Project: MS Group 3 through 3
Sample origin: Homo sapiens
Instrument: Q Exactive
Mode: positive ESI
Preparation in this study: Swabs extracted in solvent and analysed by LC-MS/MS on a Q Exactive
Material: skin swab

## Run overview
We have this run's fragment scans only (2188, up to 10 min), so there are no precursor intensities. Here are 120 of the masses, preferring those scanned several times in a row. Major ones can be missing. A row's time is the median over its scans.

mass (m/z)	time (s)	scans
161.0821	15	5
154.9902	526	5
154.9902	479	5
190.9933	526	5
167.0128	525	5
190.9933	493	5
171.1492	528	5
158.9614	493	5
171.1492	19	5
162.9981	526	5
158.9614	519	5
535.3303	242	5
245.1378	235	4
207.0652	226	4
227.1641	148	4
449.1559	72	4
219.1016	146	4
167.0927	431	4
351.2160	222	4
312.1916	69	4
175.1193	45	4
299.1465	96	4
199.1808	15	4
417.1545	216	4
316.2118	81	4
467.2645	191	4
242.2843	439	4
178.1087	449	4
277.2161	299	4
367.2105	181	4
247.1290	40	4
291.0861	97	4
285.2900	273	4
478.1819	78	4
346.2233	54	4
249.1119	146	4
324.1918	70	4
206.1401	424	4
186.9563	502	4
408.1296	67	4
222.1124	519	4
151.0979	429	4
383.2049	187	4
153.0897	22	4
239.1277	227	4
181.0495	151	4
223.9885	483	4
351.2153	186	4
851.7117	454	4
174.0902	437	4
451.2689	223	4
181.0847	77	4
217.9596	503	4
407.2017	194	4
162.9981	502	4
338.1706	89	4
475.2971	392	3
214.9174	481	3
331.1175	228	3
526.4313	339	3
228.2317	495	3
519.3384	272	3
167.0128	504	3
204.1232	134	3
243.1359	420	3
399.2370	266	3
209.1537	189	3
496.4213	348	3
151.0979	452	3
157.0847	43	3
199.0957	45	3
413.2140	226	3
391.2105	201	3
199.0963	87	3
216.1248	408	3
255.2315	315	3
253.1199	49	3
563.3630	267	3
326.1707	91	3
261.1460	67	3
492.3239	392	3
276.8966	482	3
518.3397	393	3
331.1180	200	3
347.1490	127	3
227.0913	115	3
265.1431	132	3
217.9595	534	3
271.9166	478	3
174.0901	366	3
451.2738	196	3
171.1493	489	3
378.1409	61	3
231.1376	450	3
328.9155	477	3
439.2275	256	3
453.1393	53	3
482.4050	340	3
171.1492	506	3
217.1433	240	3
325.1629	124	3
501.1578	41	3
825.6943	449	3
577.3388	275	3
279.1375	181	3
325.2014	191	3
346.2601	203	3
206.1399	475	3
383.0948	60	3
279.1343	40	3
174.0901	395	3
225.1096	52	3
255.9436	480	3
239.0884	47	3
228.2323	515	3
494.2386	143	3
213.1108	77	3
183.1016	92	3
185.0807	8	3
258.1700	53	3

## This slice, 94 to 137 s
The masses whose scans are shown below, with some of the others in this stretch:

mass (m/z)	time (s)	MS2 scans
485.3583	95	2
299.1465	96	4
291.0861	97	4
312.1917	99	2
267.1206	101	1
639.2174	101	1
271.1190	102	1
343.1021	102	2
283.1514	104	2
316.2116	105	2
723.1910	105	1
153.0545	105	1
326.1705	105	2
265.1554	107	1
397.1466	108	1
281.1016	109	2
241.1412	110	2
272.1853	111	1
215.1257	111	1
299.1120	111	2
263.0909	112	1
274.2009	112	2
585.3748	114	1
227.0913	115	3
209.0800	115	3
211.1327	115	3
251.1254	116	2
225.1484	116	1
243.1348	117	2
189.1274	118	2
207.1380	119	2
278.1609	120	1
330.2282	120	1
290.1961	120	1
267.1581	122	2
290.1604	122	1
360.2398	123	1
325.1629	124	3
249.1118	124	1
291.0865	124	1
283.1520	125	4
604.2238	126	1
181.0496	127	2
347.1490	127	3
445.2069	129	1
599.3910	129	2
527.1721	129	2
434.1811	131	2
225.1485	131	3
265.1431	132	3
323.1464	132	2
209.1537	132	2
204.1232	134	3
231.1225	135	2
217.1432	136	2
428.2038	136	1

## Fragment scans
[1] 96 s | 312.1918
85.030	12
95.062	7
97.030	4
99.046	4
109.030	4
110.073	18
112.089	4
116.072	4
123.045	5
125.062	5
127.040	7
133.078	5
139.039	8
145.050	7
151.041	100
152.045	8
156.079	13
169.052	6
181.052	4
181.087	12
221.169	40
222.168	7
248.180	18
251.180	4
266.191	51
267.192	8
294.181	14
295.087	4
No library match. Formula: undetermined. Losses from the precursor: H2O to 294.181. Fragments with one fitting formula: 145.050 C6H9O4+, 139.039 C7H7O3+, 127.040 C6H7O3+.

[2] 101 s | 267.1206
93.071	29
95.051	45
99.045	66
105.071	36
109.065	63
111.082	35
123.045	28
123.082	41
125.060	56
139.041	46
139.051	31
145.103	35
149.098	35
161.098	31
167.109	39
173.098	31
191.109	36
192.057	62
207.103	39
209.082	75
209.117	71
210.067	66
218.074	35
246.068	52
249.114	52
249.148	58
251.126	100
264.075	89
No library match. Formula: undetermined. Fragments with one fitting formula: 125.060 C7H9O2+, 109.065 C7H9O+, 99.045 C5H7O2+.

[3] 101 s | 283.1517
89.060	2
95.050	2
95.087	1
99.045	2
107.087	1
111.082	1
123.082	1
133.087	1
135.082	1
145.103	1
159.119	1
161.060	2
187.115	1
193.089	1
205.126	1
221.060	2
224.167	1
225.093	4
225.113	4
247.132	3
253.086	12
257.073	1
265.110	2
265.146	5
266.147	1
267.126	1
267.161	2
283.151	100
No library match. Formula: undetermined. Fragments with one fitting formula: 99.045 C5H7O2+, 89.060 C4H9O2+. Commonly read as 89.060 (polyethylene glycol unit), though other structures fit.

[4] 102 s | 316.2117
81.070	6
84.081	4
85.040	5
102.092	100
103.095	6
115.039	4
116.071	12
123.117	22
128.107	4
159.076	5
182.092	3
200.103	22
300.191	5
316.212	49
Likely formula C16H29NO5 ([M+H]+, ion C16H30NO5+). Estimated probability 0.84.
Ranked candidates for C16H29NO5 [M+H]+:
- COC(=O)CCC(=O)OCCN1C(C)(C)CC(O)CC1(C)C: 0.13
- none of these: 0.87
Peak formulas, by exact mass:
- 316.212 C16H30NO5+ (precursor)
- 128.107 C7H14NO+
- 123.117 C9H15+
- 116.071 C5H10NO2+
- 102.092 C5H12NO+
- 81.070 C6H9+

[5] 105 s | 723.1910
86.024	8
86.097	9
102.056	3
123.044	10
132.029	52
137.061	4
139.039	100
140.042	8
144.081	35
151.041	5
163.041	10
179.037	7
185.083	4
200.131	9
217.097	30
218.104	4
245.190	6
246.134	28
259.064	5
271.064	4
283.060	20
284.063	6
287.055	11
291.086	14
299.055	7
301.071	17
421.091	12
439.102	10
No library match. Formula: undetermined. Fragments with one fitting formula: 144.081 C10H10N+, 139.039 C7H7O3+, 123.044 C7H7O2+, 86.097 C5H12N+, 86.024 C3H4NO2+.

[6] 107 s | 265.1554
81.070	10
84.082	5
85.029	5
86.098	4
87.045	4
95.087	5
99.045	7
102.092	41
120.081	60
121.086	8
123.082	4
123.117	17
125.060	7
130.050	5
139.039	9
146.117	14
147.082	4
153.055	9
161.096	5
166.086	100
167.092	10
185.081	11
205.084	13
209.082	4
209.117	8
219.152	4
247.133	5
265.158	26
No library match. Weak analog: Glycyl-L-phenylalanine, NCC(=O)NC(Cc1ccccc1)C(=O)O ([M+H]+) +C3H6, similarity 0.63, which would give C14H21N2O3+. Tentative formulas, best first: C14H21N2O3+ 0.47. Fragments with one fitting formula: 153.055 C8H9O3+, 139.039 C7H7O3+, 125.060 C7H9O2+, 123.117 C9H15+, 120.081 C8H10N+, 102.092 C5H12NO+, 99.045 C5H7O2+, 85.029 C4H5O2+, 81.070 C6H9+. Commonly read as 120.081 (phenylalanine immonium), though other structures fit.

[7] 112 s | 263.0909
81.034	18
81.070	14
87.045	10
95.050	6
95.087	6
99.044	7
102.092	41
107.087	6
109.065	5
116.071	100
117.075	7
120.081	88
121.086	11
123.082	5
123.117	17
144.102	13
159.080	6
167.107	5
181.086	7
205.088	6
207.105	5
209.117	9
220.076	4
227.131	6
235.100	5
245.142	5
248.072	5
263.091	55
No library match. Formula: undetermined. Fragments with one fitting formula: 123.117 C9H15+, 120.081 C8H10N+, 116.071 C5H10NO2+, 109.065 C7H9O+, 102.092 C5H12NO+, 99.044 C5H7O2+, 95.050 C6H7O+, 81.070 C6H9+, 81.034 C5H5O+. Commonly read as 120.081 (phenylalanine immonium), though other structures fit.

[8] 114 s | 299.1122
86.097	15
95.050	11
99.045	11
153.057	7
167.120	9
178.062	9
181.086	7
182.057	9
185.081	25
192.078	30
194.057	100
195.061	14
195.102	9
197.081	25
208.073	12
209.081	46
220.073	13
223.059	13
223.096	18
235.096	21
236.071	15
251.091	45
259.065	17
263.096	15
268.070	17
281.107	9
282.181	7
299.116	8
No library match. Formula: undetermined. Losses from the precursor: CH5N to 268.070, CH2O2 + H2O to 235.096. Fragments with one fitting formula: 99.045 C5H7O2+, 95.050 C6H7O+, 86.097 C5H12N+. Commonly read as 86.097 (leucine or isoleucine immonium), though other structures fit.

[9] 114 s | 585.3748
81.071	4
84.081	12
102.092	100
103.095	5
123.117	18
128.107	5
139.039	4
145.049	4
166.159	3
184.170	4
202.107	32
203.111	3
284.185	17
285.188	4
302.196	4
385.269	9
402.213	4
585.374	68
Best ion formula, uncertain: C30H53N2O9+. Estimated probability 0.69.
Ranked candidates for C30H52N2O9 [M+H]+:
- CC1(C)CC(OC(=O)CCC(=O)OC2CC(C)(C)N(CCOC(=O)CCC(=O)O)C(C)(C)C2)CC(C)(C)N1CCO (in silico): 0.10
- none of these: 0.90
Peak formulas, by exact mass:
- 585.374 C30H53N2O9+ (precursor)
- 402.213 C19H32NO8+
- 385.269 C20H37N2O5+
- 302.196 C15H28NO5+
- 284.185 C15H26NO4+
- 202.107 C9H16NO4+
- 184.170 C11H22NO+
- 145.049 C6H9O4+
- 128.107 C7H14NO+
- 123.117 C9H15+
- 102.092 C5H12NO+
- 84.081 C5H10N+
- 81.071 C6H9+

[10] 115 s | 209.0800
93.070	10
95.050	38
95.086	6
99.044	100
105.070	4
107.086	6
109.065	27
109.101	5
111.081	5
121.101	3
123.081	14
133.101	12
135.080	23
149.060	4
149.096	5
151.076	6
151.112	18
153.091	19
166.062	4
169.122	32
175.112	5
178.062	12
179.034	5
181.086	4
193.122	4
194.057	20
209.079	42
Likely formula C11H12O4 ([M+H]+, ion C11H13O4+). Estimated probability 0.81.
Ranked candidates for C11H12O4 [M+H]+:
- 4,6,7-trimethoxy-1-benzofuran, COc1cc(OC)c2ccoc2c1OC: 0.21
- 4,5,7-trimethoxy-2-benzofuran, COc1cc(OC)c2cocc2c1OC: 0.04
- 4,5,6-trimethoxy-1-benzofuran, COc1cc2occc2c(OC)c1OC: 0.04
- none of these: 0.71
Peak formulas, by exact mass:
- 209.079 C11H13O4+ (precursor)
- 194.057 C10H10O4+•
- 179.034 C9H7O4+ (C2H6 lost)
- 178.062 C10H10O3+•
- 153.091 C9H13O2+ (C2O2 lost)
- 151.076 C9H11O2+ (C2H2O2 lost)
- 149.060 C9H9O2+ (C2H4O2 lost)
- 111.081 C7H11O+ (C4H2O3 lost)
- 109.101 C8H13+ (C3O4 lost)
- 109.065 C7H9O+
- 107.086 C8H11+
- 99.044 C5H7O2+
- 95.086 C7H11+
- 95.050 C6H7O+
- 93.070 C7H9+

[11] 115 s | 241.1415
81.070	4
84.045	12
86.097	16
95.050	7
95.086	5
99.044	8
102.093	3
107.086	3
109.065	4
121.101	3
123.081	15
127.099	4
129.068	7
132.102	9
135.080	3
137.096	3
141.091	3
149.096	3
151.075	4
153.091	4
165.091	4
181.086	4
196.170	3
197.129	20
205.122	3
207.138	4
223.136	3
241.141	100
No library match. Formula: undetermined. Fragments with one fitting formula: 149.096 C10H13O+, 141.091 C8H13O2+, 132.102 C6H14NO2+, 86.097 C5H12N+. Commonly read as 86.097 (leucine or isoleucine immonium), though other structures fit.

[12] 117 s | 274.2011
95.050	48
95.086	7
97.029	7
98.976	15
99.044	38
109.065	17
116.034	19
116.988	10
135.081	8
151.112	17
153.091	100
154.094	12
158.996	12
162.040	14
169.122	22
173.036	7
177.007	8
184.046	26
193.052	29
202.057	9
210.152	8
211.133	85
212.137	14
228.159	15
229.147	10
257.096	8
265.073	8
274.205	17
Likely formula C14H24O4 ([M+NH4]+, ion C14H28NO4+).

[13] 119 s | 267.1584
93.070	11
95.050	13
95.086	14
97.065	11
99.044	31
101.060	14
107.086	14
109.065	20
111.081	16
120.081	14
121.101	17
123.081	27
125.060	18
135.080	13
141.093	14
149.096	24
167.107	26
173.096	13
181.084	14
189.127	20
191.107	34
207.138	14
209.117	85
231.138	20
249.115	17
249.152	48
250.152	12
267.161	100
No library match. Formula: undetermined. Losses from the precursor: 2 H2O to 231.138, C2H4O2 to 207.138. Fragments with one fitting formula: 149.096 C10H13O+, 125.060 C7H9O2+, 120.081 C8H10N+, 111.081 C7H11O+, 109.065 C7H9O+, 107.086 C8H11+, 101.060 C5H9O2+, 99.044 C5H7O2+, 97.065 C6H9O+, 95.086 C7H11+, 95.050 C6H7O+, 93.070 C7H9+. Commonly read as 120.081 (phenylalanine immonium), though other structures fit.

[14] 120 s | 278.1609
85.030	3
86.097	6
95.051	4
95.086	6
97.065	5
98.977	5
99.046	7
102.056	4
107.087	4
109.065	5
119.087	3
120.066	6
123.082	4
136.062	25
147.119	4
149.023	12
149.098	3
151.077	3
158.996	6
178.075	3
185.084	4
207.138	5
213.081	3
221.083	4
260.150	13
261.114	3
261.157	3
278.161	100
Best ion formula, uncertain: C12H24NO6+. Another ion of the same compound would help confirm this.

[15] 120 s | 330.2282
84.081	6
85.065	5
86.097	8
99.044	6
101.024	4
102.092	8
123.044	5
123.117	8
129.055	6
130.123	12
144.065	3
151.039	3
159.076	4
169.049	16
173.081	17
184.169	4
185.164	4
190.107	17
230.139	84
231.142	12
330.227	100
Best ion formula, uncertain: C17H32NO5+. A better scan would help confirm this. Estimated probability 0.76.
Ranked candidates for C17H31NO5 [M+H]+:
- CCOC(=O)CCC(=O)OC1CC(C)(C)N(CCO)C(C)(C)C1 (in silico): 0.14
- none of these: 0.86
Peak formulas, by exact mass:
- 330.227 C17H32NO5+ (precursor)
- 230.139 C11H20NO4+
- 190.107 C8H16NO4+
- 184.169 C11H22NO+
- 173.081 C8H13O4+
- 169.049 C8H9O4+
- 130.123 C7H16NO+
- 129.055 C6H9O3+
- 123.117 C9H15+
- 123.044 C7H7O2+
- 102.092 C5H12NO+
- 101.024 C4H5O3+
- 99.044 C5H7O2+
- 86.097 C5H12N+
- 85.065 C5H9O+
- 84.081 C5H10N+

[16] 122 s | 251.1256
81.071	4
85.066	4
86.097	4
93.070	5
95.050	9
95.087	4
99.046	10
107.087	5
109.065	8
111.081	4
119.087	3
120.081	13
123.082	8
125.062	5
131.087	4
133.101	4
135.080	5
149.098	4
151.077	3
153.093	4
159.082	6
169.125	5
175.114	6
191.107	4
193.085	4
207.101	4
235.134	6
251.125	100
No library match. Formula: undetermined. Fragments with one fitting formula: 120.081 C8H10N+, 111.081 C7H11O+, 109.065 C7H9O+, 95.050 C6H7O+, 93.070 C7H9+, 86.097 C5H12N+. Commonly read as 120.081 (phenylalanine immonium), 86.097 (leucine or isoleucine immonium), though other structures fit.

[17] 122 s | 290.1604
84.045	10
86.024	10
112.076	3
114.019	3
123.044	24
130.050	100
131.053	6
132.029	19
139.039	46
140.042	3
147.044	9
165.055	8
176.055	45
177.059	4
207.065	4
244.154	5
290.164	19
Likely formula C13H23NO6 ([M+H]+, ion C13H24NO6+). Estimated probability 0.81.
Peak formulas, by exact mass:
- 244.154 C12H22NO4+ (CH2O2 lost)
- 176.055 C6H10NO5+
- 147.044 C9H7O2+
- 139.039 C7H7O3+
- 132.029 C4H6NO4+
- 130.050 C5H8NO3+
- 123.044 C7H7O2+
- 86.024 C3H4NO2+
- 84.045 C4H6NO+

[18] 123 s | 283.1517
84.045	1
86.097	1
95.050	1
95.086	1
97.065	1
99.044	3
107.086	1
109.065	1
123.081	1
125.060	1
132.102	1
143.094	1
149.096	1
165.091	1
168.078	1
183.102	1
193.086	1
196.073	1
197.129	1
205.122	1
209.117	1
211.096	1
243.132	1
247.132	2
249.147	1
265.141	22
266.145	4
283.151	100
Likely formula C13H24O5 ([M+Na]+, ion C13H24NaO5+). Estimated probability 0.82.
Peak formulas, by exact mass:
- 283.151 C13H24NaO5+ (precursor)
- 265.141 C13H22NaO4+ (H2O lost)
- 209.117 C12H17O3+
- 205.122 C13H17O2+
- 183.102 C10H15O3+
- 165.091 C10H13O2+
- 149.096 C10H13O+
- 109.065 C7H9O+
- 99.044 C5H7O2+
- 97.065 C6H9O+
- 95.050 C6H7O+

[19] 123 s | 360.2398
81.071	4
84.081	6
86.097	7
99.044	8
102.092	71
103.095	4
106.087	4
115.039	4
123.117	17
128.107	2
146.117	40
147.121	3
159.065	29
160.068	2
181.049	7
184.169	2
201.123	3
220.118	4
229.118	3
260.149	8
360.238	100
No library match. Formula: undetermined. Fragments with one fitting formula: 146.117 C7H16NO2+, 123.117 C9H15+, 115.039 C5H7O3+, 106.087 C4H12NO2+, 102.092 C5H12NO+, 99.044 C5H7O2+, 86.097 C5H12N+, 84.081 C5H10N+, 81.071 C6H9+.

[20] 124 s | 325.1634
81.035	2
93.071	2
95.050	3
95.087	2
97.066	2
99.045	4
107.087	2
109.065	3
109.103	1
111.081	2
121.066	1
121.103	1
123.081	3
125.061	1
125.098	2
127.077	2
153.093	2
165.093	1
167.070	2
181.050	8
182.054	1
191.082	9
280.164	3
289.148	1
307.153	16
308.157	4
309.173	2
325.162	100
Best ion formula, uncertain: C15H26NaO6+. A better scan would help confirm this.

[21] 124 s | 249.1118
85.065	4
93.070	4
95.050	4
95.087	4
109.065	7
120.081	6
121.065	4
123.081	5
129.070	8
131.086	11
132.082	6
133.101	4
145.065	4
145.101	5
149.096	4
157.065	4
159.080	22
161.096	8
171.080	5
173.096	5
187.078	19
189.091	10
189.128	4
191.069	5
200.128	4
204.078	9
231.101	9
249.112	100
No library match. Formula: undetermined. Losses from the precursor: H2O to 231.101, C2H4O2 to 189.091. Fragments with one fitting formula: 149.096 C10H13O+, 145.101 C11H13+, 133.101 C10H13+, 131.086 C10H11+, 129.070 C10H9+, 121.065 C8H9O+, 120.081 C8H10N+, 109.065 C7H9O+, 95.050 C6H7O+, 93.070 C7H9+, 85.065 C5H9O+. Commonly read as 120.081 (phenylalanine immonium), though other structures fit.

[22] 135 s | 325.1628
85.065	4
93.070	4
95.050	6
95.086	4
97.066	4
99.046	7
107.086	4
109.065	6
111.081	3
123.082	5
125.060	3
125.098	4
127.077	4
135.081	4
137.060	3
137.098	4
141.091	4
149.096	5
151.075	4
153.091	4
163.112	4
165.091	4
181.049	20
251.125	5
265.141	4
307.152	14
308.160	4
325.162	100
Likely formula C15H26O6 ([M+Na]+, ion C15H26NaO6+). Estimated probability 0.71.
Peak formulas, by exact mass:
- 325.162 C15H26NaO6+ (precursor)
- 307.152 C15H24NaO5+ (H2O lost)
- 265.141 C13H22NaO4+ (C2H4O2 lost)
- 251.125 C12H20NaO4+ (C3H6O2 lost)
- 165.091 C10H13O2+
- 163.112 C11H15O+
- 153.091 C9H13O2+
- 151.075 C9H11O2+
- 149.096 C10H13O+
- 141.091 C8H13O2+
- 137.060 C8H9O2+
- 125.060 C7H9O2+
- 111.081 C7H11O+
- 109.065 C7H9O+
- 107.086 C8H11+
- 95.086 C7H11+
- 95.050 C6H7O+
- 93.070 C7H9+
- 85.065 C5H9O+

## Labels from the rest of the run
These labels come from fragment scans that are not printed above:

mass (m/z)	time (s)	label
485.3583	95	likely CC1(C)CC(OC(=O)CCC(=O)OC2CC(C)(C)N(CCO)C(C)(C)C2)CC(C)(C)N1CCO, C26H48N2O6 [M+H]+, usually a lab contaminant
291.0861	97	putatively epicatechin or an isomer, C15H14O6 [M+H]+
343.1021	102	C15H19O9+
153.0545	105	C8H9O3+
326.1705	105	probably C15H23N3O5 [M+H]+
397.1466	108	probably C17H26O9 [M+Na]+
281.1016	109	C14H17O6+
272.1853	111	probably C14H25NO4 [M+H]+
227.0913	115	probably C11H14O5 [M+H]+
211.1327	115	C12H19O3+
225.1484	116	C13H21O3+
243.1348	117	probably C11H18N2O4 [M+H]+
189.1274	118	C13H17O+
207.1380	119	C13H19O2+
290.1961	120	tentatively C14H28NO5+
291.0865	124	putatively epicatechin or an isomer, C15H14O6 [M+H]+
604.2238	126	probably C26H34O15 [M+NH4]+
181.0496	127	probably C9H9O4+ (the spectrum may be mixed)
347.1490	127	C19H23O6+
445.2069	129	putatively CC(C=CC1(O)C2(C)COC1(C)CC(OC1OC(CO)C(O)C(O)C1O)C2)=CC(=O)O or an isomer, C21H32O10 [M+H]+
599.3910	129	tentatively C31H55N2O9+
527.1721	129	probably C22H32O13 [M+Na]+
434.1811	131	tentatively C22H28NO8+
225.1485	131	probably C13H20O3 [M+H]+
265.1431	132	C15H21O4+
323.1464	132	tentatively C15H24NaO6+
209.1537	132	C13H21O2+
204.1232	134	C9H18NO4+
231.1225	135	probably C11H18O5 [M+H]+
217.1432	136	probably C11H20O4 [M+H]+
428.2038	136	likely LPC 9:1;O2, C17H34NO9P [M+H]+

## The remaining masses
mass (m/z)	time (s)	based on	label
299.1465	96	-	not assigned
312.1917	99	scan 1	not assigned
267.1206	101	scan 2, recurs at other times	not assigned (perhaps background, or a peak's tail)
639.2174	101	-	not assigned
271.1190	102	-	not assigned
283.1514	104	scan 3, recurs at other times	not assigned (perhaps background, or a peak's tail)
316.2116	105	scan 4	probably C16H29NO5 [M+H]+
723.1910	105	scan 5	not assigned
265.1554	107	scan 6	not assigned
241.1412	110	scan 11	not assigned
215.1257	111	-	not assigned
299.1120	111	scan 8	not assigned
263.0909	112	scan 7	not assigned
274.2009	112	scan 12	probably C14H24O4 [M+NH4]+
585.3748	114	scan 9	tentatively C30H53N2O9+
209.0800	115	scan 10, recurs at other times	probably C11H12O4 [M+H]+ (perhaps background, or a peak's tail)
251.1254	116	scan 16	not assigned
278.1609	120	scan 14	tentatively C12H24NO6+
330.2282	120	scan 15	tentatively C17H32NO5+
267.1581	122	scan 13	not assigned
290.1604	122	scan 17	probably C13H23NO6 [M+H]+
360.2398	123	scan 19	not assigned
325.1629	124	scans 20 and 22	probably C15H26O6 [M+Na]+
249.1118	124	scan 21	not assigned
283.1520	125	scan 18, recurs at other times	probably C13H24O5 [M+Na]+ (perhaps background, or a peak's tail)